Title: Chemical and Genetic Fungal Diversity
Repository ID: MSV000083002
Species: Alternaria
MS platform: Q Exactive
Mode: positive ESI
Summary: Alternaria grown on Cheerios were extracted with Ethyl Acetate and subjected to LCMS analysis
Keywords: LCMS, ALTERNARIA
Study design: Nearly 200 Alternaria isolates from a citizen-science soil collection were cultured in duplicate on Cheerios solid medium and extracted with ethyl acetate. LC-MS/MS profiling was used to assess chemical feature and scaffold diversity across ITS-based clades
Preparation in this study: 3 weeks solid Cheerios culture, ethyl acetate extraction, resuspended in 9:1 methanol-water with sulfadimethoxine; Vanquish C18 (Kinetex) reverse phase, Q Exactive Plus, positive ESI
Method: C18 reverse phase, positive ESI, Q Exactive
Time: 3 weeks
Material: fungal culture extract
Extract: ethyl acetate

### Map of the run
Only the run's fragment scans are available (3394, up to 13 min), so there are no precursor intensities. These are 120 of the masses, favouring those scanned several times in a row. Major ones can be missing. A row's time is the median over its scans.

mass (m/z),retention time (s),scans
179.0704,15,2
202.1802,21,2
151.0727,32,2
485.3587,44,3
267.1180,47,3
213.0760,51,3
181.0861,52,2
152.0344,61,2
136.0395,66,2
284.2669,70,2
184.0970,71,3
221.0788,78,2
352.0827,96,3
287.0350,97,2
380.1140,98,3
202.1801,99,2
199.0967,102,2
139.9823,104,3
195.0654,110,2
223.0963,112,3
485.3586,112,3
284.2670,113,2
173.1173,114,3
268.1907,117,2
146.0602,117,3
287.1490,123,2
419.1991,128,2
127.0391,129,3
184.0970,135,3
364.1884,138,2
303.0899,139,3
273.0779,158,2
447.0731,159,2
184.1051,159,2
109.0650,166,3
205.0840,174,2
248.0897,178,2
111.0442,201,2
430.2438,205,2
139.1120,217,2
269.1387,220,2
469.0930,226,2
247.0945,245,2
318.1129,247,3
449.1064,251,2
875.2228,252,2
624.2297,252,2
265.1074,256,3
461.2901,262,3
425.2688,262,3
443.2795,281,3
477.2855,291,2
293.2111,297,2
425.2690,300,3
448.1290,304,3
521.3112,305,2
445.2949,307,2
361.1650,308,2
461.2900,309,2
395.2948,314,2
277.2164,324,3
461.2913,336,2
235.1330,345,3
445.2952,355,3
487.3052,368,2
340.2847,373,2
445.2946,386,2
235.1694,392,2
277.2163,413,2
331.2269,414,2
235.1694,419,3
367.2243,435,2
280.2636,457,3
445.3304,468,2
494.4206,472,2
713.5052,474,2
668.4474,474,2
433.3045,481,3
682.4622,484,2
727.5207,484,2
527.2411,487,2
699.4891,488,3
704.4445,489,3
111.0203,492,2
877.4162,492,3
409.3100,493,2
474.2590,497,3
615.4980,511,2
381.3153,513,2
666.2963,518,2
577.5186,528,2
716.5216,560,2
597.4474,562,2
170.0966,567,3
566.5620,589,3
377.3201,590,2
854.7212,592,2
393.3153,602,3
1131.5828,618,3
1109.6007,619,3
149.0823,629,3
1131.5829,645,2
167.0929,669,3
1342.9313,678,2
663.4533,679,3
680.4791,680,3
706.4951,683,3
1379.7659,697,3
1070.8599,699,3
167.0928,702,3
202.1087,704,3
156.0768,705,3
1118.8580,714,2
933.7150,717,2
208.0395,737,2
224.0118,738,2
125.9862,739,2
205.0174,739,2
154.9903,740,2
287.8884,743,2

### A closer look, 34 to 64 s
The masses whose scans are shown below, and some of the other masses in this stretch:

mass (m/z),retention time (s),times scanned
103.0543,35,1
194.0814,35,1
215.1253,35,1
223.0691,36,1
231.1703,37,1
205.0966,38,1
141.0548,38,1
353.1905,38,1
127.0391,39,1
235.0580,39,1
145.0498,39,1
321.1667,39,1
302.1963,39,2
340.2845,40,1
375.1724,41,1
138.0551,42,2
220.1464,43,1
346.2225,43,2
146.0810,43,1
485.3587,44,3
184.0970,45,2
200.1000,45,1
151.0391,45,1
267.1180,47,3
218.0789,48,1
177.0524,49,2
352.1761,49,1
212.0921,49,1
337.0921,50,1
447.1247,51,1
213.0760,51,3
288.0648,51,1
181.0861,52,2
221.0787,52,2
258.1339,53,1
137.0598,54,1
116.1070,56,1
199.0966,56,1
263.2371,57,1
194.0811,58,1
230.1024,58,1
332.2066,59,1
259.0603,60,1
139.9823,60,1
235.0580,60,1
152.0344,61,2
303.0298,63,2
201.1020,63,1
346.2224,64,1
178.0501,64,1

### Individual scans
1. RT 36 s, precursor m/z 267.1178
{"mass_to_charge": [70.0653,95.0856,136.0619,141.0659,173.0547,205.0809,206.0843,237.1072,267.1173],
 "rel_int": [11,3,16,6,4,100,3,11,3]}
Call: Ion C8H16N6NaO3+, likely [M+Na]+ of C8H16N6O3; structure open.
Assigned peaks:
- 267.1173 C8H16N6NaO3+ (precursor)
- 237.1072 C7H14N6NaO2+ (loss of CH2O)
- 205.0809 C6H10N6NaO+ (loss of C2H6O2)
- 141.0659 C6H9N2O2+
- 136.0619 C5H6N5+
- 70.0653 C4H8N+
Candidates for C8H16N6O3 [M+Na]+, with the chance of each:
- COCN(COC)c1nc(N)nc(NCO)n1 (0.47)
- COCNc1nc(NCO)nc(NCOC)n1 (0.10)
- COCNc1nc(N)nc(N(CO)COC)n1 (0.05)
- something else (0.38)

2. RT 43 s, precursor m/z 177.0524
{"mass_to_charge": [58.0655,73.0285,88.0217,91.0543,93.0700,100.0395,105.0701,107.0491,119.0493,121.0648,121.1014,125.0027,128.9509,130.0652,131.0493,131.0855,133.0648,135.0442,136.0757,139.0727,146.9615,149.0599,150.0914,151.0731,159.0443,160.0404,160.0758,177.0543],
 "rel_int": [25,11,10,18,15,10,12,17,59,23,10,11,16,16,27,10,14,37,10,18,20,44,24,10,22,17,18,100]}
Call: Ion C10H9O3+, likely [M+H]+ of C10H8O3; structure open.
Assigned peaks:
- 177.0543 C10H9O3+ (precursor)
- 159.0443 C10H7O2+ (loss of H2O)
- 149.0599 C9H9O2+ (loss of CO)
- 135.0442 C8H7O2+ (loss of C2H2O)
- 133.0648 C9H9O+ (loss of CO2)
- 131.0493 C9H7O+ (loss of CH2O2)
- 121.0648 C8H9O+ (loss of C2O2)
- 119.0493 C8H7O+ (loss of C2H2O2)
- 107.0491 C7H7O+ (loss of C3H2O2)
- 105.0701 C8H9+ (loss of C2O3)
- 93.0700 C7H9+ (loss of C3O3)
- 91.0543 C7H7+ (loss of C3H2O3)
- 73.0285 C3H5O2+

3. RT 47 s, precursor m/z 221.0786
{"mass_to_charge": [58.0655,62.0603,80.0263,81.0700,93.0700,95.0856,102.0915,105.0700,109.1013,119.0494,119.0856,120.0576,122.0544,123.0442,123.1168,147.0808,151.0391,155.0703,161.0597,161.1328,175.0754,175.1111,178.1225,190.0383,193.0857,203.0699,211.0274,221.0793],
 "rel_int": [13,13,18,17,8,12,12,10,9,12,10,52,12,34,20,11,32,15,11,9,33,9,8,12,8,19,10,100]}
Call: Tentative composition C10H14NaO4+.
Assigned peaks:
- 221.0793 C10H14NaO4+ (precursor)
- 161.0597 C10H9O2+
- 155.0703 C8H11O3+ (loss of C2H3NaO)
- 151.0391 C8H7O3+
- 147.0808 C10H11O+
- 123.0442 C7H7O2+ (loss of C3H7NaO2)
- 120.0576 C8H8O+•
- 119.0856 C9H11+
- 119.0494 C8H7O+
- 109.1013 C8H13+
- 105.0700 C8H9+
- 95.0856 C7H11+
- 93.0700 C7H9+
- 81.0700 C6H9+
- 80.0263 C5H4O+•

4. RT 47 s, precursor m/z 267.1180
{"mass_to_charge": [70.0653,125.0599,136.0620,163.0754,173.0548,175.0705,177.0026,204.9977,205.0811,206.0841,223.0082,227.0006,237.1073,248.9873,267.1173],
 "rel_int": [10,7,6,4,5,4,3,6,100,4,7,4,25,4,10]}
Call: Tentative composition C8H16N6NaO3+.
Assigned peaks:
- 267.1173 C8H16N6NaO3+ (precursor)
- 237.1073 C7H14N6NaO2+ (loss of CH2O)
- 205.0811 C6H10N6NaO+ (loss of C2H6O2)
- 136.0620 C5H6N5+
- 70.0653 C4H8N+
Candidates for C8H16N6O3 [M+Na]+, with the chance of each:
- COCN(COC)c1nc(N)nc(NCO)n1 (0.20)
- COCNc1nc(NCO)nc(NCOC)n1 (0.11)
- COCNc1nc(N)nc(N(CO)COC)n1 (0.07)
- something else (0.62)

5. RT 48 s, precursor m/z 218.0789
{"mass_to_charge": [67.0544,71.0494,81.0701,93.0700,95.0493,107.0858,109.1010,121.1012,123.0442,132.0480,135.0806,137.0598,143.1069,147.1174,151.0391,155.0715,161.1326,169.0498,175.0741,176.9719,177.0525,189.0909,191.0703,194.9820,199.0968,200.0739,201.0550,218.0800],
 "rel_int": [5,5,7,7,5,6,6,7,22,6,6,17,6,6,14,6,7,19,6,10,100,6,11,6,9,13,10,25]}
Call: Ion C10H13NNaO3+, likely [M+Na]+ of C10H13NO3; structure open.
Assigned peaks:
- 218.0800 C10H13NNaO3+ (precursor)
- 177.0525 C8H10NaO3+ (loss of C2H3N)
- 151.0391 C8H7O3+ (loss of C2H6NNa)
- 137.0598 C8H9O2+ (loss of C2H4NNaO)
- 135.0806 C9H11O+ (loss of CH2NNaO2)
- 123.0442 C7H7O2+ (loss of C3H6NNaO)
- 121.1012 C9H13+ (loss of CNNaO3)
- 109.1010 C8H13+
- 107.0858 C8H11+
- 95.0493 C6H7O+
- 93.0700 C7H9+
- 81.0701 C6H9+
- 71.0494 C4H7O+
- 67.0544 C5H7+

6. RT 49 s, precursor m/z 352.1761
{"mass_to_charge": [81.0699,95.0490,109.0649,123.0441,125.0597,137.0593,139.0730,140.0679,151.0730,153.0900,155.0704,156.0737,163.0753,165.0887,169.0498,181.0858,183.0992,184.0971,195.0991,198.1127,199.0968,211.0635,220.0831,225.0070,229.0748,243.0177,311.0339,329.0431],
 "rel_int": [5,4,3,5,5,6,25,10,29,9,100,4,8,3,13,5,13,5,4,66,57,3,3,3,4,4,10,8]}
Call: Tentative composition C18H26NO6+.
Assigned peaks:
- 199.0968 C10H15O4+
- 198.1127 C10H16NO3+
- 184.0971 C9H14NO3+
- 181.0858 C10H13O3+
- 169.0498 C8H9O4+
- 163.0753 C10H11O2+
- 155.0704 C8H11O3+
- 137.0593 C8H9O2+
- 125.0597 C7H9O2+
- 123.0441 C7H7O2+
- 95.0490 C6H7O+
- 81.0699 C6H9+

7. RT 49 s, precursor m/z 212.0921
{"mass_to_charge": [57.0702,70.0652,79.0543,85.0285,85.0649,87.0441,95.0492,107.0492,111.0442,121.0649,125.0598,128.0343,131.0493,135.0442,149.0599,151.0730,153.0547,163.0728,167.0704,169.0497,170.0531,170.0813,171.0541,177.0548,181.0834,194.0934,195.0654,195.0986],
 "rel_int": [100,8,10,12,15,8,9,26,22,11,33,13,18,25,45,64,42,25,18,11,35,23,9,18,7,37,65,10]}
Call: The ion is C10H14NO4+.
Assigned peaks:
- 195.0654 C10H11O4+ (loss of NH3)
- 177.0548 C10H9O3+ (loss of H2O + NH3)
- 170.0813 C8H12NO3+ (loss of C2H2O)
- 169.0497 C8H9O4+ (loss of C2H5N)
- 167.0704 C9H11O3+ (loss of CH3NO)
- 153.0547 C8H9O3+ (loss of C2H5NO)
- 149.0599 C9H9O2+ (loss of CH5NO2)
- 135.0442 C8H7O2+ (loss of C2H7NO2)
- 131.0493 C9H7O+
- 128.0343 C5H6NO3+ (loss of C5H8O)
- 125.0598 C7H9O2+ (loss of C3H5NO2)
- 121.0649 C8H9O+ (loss of C2H5NO3)
- 111.0442 C6H7O2+
- 107.0492 C7H7O+
- 95.0492 C6H7O+
- 87.0441 C4H7O2+
- 85.0649 C5H9O+
- 85.0285 C4H5O2+
- 79.0543 C6H7+
- 70.0652 C4H8N+
- 57.0702 C4H9+

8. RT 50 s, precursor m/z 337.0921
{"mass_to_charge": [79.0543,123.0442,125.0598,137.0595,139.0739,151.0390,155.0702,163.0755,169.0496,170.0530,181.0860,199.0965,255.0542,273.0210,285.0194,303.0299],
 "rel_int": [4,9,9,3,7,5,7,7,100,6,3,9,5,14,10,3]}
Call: Tentative composition C16H17O8+.
Assigned peaks:
- 169.0496 C8H9O4+
- 163.0755 C10H11O2+
- 155.0702 C8H11O3+
- 151.0390 C8H7O3+
- 125.0598 C7H9O2+
- 123.0442 C7H7O2+
- 79.0543 C6H7+

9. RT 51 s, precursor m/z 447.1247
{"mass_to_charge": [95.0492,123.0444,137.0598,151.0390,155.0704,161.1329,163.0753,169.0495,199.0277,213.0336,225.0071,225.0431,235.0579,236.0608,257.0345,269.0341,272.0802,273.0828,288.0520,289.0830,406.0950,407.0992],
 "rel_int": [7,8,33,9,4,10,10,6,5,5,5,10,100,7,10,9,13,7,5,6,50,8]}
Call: Fragments with one fitting formula: 169.0495 C8H9O4+, 161.1329 C12H17+, 137.0598 C8H9O2+, 123.0444 C7H7O2+, 95.0492 C6H7O+.

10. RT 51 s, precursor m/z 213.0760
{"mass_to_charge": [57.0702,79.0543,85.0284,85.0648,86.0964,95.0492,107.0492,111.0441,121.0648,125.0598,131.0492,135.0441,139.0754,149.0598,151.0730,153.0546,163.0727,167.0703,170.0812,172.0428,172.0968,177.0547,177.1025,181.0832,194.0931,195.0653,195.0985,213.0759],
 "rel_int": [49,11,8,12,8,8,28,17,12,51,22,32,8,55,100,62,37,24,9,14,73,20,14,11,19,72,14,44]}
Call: Ion C10H13O5+, likely [M+H]+ of C10H12O5; structure open.
Assigned peaks:
- 213.0759 C10H13O5+ (precursor)
- 195.0653 C10H11O4+ (loss of H2O)
- 177.0547 C10H9O3+ (loss of 2 H2O)
- 167.0703 C9H11O3+ (loss of CH2O2)
- 153.0546 C8H9O3+ (loss of C2H4O2)
- 149.0598 C9H9O2+ (loss of CH2O2 + H2O)
- 139.0754 C8H11O2+ (loss of C2H2O3)
- 135.0441 C8H7O2+ (loss of C2H6O3)
- 131.0492 C9H7O+
- 125.0598 C7H9O2+ (loss of C3H4O3)
- 121.0648 C8H9O+ (loss of C2H4O4)
- 111.0441 C6H7O2+
- 107.0492 C7H7O+
- 95.0492 C6H7O+
- 85.0648 C5H9O+
- 85.0284 C4H5O2+
- 79.0543 C6H7+
- 57.0702 C4H9+

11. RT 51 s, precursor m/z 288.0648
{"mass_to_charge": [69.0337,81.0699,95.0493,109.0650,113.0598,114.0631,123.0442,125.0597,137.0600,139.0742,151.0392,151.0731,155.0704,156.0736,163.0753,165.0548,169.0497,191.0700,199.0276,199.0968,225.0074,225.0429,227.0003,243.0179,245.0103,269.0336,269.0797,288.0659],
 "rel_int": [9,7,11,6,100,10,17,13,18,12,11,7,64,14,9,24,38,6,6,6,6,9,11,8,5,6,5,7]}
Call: Ranked ion formulas (unconfirmed): C10H14N3O5S+, score 0.65. Top candidate: [M+H]+ of C10H13N3O5S. If C10H14N3O5S+: fragments: 227.0003 C9H7O5S+, 169.0497 C8H9O4+, 165.0548 C9H9O3+, 155.0704 C8H11O3+, 151.0392 C8H7O3+, 137.0600 C8H9O2+, 125.0597 C7H9O2+, 123.0442 C7H7O2+, 113.0598 C6H9O2+, 109.0650 C7H9O+, 95.0493 C6H7O+, 81.0699 C6H9+, 69.0337 C4H5O+.

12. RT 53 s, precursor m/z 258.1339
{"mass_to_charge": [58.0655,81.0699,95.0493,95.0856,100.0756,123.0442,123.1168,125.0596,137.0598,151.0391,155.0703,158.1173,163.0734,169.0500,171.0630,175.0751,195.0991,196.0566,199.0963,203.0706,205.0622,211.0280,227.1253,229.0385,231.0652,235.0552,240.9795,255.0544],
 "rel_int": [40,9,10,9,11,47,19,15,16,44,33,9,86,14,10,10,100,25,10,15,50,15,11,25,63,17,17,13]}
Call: The ion is C12H20NO5+. A better scan would help confirm this. Much of the strong signal is not assigned to this ion.

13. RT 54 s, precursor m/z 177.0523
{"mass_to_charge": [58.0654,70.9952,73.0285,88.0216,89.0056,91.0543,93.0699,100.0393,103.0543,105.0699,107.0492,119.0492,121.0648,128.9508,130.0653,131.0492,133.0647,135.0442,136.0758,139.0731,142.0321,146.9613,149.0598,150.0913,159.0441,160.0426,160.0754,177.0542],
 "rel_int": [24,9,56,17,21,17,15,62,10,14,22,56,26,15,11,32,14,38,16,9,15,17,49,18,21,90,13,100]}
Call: Fragments with one fitting formula: 121.0648 C8H9O+, 107.0492 C7H7O+, 105.0699 C8H9+, 100.0393 C4H6NO2+, 93.0699 C7H9+, 91.0543 C7H7+, 73.0285 C3H5O2+, 58.0654 C3H8N+.

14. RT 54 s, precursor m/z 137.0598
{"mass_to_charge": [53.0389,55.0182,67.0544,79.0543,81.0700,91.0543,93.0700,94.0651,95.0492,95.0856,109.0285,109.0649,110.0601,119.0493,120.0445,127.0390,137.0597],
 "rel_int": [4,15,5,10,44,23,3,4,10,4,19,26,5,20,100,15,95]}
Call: The ion is C8H9O2+.
Assigned peaks:
- 137.0597 C8H9O2+ (precursor)
- 119.0493 C8H7O+ (loss of H2O)
- 109.0649 C7H9O+ (loss of CO)
- 109.0285 C6H5O2+ (loss of C2H4)
- 95.0492 C6H7O+ (loss of C2H2O)
- 91.0543 C7H7+ (loss of CH2O2)
- 81.0700 C6H9+ (loss of C2O2)
- 79.0543 C6H7+ (loss of C2H2O2)
- 67.0544 C5H7+ (loss of C3H2O2)
- 55.0182 C3H3O+ (loss of C5H6O)
- 53.0389 C4H5+ (loss of C4H4O2)

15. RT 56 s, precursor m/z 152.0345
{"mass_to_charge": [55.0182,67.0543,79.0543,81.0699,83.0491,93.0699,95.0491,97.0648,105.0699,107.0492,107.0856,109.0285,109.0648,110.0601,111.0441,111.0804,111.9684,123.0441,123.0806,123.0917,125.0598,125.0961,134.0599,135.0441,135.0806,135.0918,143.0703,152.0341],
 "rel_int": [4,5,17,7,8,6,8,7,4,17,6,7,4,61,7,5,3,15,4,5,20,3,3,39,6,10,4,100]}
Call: Mass differences fit HNCO to 109.0285. Fragments with one fitting formula: 109.0285 C6H5O2+, 55.0182 C3H3O+.

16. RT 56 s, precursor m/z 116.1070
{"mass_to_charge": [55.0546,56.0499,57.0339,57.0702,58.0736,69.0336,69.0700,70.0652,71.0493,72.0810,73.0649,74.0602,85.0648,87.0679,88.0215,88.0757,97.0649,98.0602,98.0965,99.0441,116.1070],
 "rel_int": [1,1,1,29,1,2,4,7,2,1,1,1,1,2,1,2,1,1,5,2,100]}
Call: The ion is C6H14NO+. May be an in-source fragment.
Assigned peaks:
- 116.1070 C6H14NO+ (precursor)
- 98.0965 C6H12N+ (loss of H2O)
- 88.0757 C4H10NO+ (loss of C2H4)
- 74.0602 C3H8NO+ (loss of C3H6)
- 71.0493 C4H7O+ (loss of C2H7N)
- 70.0652 C4H8N+ (loss of C2H6O)
- 69.0700 C5H9+ (loss of CH5NO)
- 57.0702 C4H9+ (loss of C2H5NO)
- 57.0339 C3H5O+ (loss of C3H9N)

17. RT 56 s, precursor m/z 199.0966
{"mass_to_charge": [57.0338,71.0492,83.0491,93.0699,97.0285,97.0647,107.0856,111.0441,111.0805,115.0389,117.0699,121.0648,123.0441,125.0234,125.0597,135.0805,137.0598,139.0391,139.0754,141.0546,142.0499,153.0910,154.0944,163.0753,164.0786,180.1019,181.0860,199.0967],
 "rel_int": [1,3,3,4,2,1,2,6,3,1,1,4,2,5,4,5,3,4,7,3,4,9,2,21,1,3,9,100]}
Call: Ion C10H15O4+, likely [M+H]+ of C10H14O4; structure open.
Assigned peaks:
- 199.0967 C10H15O4+ (precursor)
- 181.0860 C10H13O3+ (loss of H2O)
- 163.0753 C10H11O2+ (loss of 2 H2O)
- 153.0910 C9H13O2+ (loss of CH2O2)
- 141.0546 C7H9O3+ (loss of C3H6O)
- 139.0754 C8H11O2+ (loss of C2H4O2)
- 139.0391 C7H7O3+ (loss of C3H8O)
- 137.0598 C8H9O2+ (loss of C2H6O2)
- 135.0805 C9H11O+ (loss of CH2O2 + H2O)
- 125.0597 C7H9O2+ (loss of C3H6O2)
- 125.0234 C6H5O3+ (loss of C4H10O)
- 123.0441 C7H7O2+ (loss of C3H8O2)
- 121.0648 C8H9O+ (loss of C2H6O3)
- 117.0699 C9H9+
- 115.0389 C5H7O3+ (loss of C5H8O)
- 111.0805 C7H11O+ (loss of C3H4O3)
- 111.0441 C6H7O2+ (loss of C4H8O2)
- 107.0856 C8H11+ (loss of C2H4O4)
- 97.0647 C6H9O+
- 97.0285 C5H5O2+
- 93.0699 C7H9+
- 83.0491 C5H7O+
- 71.0492 C4H7O+
- 57.0338 C3H5O+

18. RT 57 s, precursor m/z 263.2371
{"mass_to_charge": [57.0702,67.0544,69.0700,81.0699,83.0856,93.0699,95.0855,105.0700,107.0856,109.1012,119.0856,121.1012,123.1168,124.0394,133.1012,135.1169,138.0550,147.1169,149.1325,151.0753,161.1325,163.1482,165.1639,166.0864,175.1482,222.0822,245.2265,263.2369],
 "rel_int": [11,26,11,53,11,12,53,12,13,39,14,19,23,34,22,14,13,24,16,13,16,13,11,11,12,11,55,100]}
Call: The ion is C18H31O+.
Assigned peaks:
- 263.2369 C18H31O+ (precursor)
- 245.2265 C18H29+ (loss of H2O)
- 175.1482 C13H19+ (loss of C5H12O)
- 165.1639 C12H21+ (loss of C6H10O)
- 163.1482 C12H19+
- 161.1325 C12H17+
- 149.1325 C11H17+
- 147.1169 C11H15+
- 135.1169 C10H15+
- 133.1012 C10H13+
- 123.1168 C9H15+
- 121.1012 C9H13+
- 119.0856 C9H11+
- 109.1012 C8H13+
- 107.0856 C8H11+
- 105.0700 C8H9+
- 95.0855 C7H11+
- 93.0699 C7H9+
- 83.0856 C6H11+
- 81.0699 C6H9+
- 69.0700 C5H9+
- 67.0544 C5H7+
- 57.0702 C4H9+

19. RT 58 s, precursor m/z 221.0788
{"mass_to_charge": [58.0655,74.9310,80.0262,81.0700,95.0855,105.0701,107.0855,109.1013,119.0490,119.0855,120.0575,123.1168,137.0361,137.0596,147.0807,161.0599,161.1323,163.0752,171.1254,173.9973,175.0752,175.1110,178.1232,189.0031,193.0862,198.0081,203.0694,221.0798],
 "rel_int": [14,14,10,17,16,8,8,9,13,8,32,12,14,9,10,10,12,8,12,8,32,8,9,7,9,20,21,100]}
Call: Comes out with scan 17, and together they fit one molecule, C10H14O4, as [M+H]+ there and [M+Na]+ here. So this ion is probably C10H14NaO4+.
Assigned peaks:
- 221.0798 C10H14NaO4+ (precursor)
- 163.0752 C10H11O2+
- 161.0599 C10H9O2+
- 147.0807 C10H11O+
- 137.0596 C8H9O2+ (loss of C2H5NaO2)
- 120.0575 C8H8O+•
- 119.0855 C9H11+
- 119.0490 C8H7O+
- 109.1013 C8H13+
- 107.0855 C8H11+
- 105.0701 C8H9+
- 95.0855 C7H11+
- 81.0700 C6H9+
- 80.0262 C5H4O+•
Candidates for C10H14O4 [M+Na]+, with the chance of each:
- Guaifenesin, COc1ccccc1OCC(O)CO (0.11)
- something else (0.89)

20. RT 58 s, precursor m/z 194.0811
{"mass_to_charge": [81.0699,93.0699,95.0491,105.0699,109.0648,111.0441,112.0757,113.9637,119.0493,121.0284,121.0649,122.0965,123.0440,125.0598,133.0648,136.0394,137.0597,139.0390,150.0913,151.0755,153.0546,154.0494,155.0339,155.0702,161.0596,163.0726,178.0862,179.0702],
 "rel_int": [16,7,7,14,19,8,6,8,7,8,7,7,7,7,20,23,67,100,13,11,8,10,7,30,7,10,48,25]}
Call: The ion is C10H12NO3+.
Assigned peaks:
- 155.0702 C8H11O3+ (loss of C2HN)
- 154.0494 C7H8NO3+ (loss of C3H4)
- 153.0546 C8H9O3+ (loss of C2H3N)
- 151.0755 C9H11O2+ (loss of HNCO)
- 150.0913 C9H12NO+ (loss of CO2)
- 139.0390 C7H7O3+ (loss of C3H5N)
- 137.0597 C8H9O2+ (loss of C2H3NO)
- 136.0394 C7H6NO2+ (loss of C3H6O)
- 133.0648 C9H9O+ (loss of CH3NO2)
- 125.0598 C7H9O2+ (loss of C3H3NO)
- 123.0440 C7H7O2+ (loss of C3H5NO)
- 122.0965 C8H12N+ (loss of C2O3)
- 121.0649 C8H9O+ (loss of C2H3NO2)
- 121.0284 C7H5O2+ (loss of C3H7NO)
- 119.0493 C8H7O+ (loss of C2H5NO2)
- 112.0757 C6H10NO+ (loss of C4H2O2)
- 111.0441 C6H7O2+ (loss of C4H5NO)
- 109.0648 C7H9O+ (loss of C3H3NO2)
- 105.0699 C8H9+ (loss of C2H3NO3)
- 95.0491 C6H7O+ (loss of C4H5NO2)
- 93.0699 C7H9+
- 81.0699 C6H9+

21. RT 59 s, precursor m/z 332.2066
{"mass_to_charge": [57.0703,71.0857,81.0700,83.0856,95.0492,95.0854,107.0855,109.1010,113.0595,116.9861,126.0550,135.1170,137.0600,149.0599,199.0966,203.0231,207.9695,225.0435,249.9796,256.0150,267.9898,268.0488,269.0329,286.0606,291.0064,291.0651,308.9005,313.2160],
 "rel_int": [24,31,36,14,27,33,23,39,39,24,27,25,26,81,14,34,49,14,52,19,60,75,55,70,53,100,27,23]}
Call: Tentative composition C16H30NO6+. A better scan would help confirm this.

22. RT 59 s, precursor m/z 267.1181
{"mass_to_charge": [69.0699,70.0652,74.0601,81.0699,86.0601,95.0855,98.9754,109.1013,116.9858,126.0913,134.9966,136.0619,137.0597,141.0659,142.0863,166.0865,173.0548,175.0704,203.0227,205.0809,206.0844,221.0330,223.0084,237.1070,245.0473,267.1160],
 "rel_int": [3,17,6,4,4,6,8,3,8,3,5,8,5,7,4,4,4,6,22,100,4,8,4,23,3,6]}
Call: Tentative composition C8H16N6NaO3+.
Assigned peaks:
- 267.1160 C8H16N6NaO3+ (precursor)
- 237.1070 C7H14N6NaO2+ (loss of CH2O)
- 205.0809 C6H10N6NaO+ (loss of C2H6O2)
- 141.0659 C6H9N2O2+
- 136.0619 C5H6N5+
- 86.0601 C4H8NO+
- 74.0601 C3H8NO+
- 70.0652 C4H8N+
Candidates for C8H16N6O3 [M+Na]+, with the chance of each:
- COCN(COC)c1nc(N)nc(NCO)n1 (0.29)
- COCNc1nc(NCO)nc(NCOC)n1 (0.12)
- something else (0.59)

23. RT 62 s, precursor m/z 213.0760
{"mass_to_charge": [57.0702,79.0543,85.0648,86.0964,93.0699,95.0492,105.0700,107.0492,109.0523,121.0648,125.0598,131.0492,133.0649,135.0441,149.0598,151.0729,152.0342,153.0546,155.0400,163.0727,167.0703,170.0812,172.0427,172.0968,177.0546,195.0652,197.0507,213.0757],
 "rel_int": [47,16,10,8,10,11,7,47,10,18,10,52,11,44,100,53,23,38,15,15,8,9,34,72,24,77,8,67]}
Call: Ion C10H13O5+, likely [M+H]+ of C10H12O5; structure open.
Assigned peaks:
- 213.0757 C10H13O5+ (precursor)
- 195.0652 C10H11O4+ (loss of H2O)
- 177.0546 C10H9O3+ (loss of 2 H2O)
- 167.0703 C9H11O3+ (loss of CH2O2)
- 153.0546 C8H9O3+ (loss of C2H4O2)
- 149.0598 C9H9O2+ (loss of CH2O2 + H2O)
- 135.0441 C8H7O2+ (loss of C2H6O3)
- 133.0649 C9H9O+ (loss of CH4O4)
- 131.0492 C9H7O+
- 125.0598 C7H9O2+ (loss of C3H4O3)
- 121.0648 C8H9O+ (loss of C2H4O4)
- 107.0492 C7H7O+
- 105.0700 C8H9+
- 95.0492 C6H7O+
- 93.0699 C7H9+
- 85.0648 C5H9O+
- 79.0543 C6H7+
- 57.0702 C4H9+

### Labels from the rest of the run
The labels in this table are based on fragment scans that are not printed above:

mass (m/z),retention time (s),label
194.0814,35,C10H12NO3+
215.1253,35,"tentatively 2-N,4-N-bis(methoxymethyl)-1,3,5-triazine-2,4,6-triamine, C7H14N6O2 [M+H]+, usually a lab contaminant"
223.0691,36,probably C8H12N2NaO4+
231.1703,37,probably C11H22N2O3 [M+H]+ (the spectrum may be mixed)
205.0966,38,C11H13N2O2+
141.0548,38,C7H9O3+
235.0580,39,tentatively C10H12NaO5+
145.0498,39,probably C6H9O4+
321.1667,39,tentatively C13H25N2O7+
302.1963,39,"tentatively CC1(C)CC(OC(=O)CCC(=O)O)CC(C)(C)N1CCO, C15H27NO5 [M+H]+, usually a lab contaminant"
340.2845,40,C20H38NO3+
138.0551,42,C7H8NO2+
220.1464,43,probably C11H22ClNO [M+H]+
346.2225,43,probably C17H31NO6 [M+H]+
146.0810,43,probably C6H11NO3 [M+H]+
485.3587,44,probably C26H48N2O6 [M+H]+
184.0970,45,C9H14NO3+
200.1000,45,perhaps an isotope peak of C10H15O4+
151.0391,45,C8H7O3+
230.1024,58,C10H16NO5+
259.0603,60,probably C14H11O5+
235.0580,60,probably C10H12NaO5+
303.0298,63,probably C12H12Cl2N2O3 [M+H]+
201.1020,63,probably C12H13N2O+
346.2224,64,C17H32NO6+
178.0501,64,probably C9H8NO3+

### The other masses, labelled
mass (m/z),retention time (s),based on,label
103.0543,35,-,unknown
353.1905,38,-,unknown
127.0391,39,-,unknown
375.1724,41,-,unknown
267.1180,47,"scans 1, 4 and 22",probably C8H16N6O3 [M+Na]+
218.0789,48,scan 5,probably C10H13NO3 [M+Na]+
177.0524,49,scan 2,probably C10H8O3 [M+H]+
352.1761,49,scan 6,tentatively C18H26NO6+
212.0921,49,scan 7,C10H14NO4+
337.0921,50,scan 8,tentatively C16H17O8+
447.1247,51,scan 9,unknown
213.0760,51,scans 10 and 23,probably C10H12O5 [M+H]+
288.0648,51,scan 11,unknown
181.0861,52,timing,probably [M+H-H2O]+ of the molecule that gives 199.0966 (C10H14O4)
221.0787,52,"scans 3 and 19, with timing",probably [M+Na]+ of the molecule that gives 199.0966 (C10H14O4)
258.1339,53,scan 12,probably C12H20NO5+ (the spectrum may be mixed)
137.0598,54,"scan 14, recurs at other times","C8H9O2+ (perhaps background, or a peak's tail)"
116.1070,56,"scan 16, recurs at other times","C6H14NO+ (perhaps background, or a peak's tail)"
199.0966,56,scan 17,probably C10H14O4 [M+H]+
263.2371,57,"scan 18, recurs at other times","C18H31O+ (perhaps background, or a peak's tail)"
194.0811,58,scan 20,C10H12NO3+
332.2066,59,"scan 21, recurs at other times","tentatively C16H30NO6+ (perhaps background, or a peak's tail)"
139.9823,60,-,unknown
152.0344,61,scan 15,unknown

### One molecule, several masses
- At 56 s, 3 masses probably come from one molecule, C10H14O4: 199.0966 [M+H]+, 221.0787 [M+Na]+ and 181.0861 [M+H-H2O]+.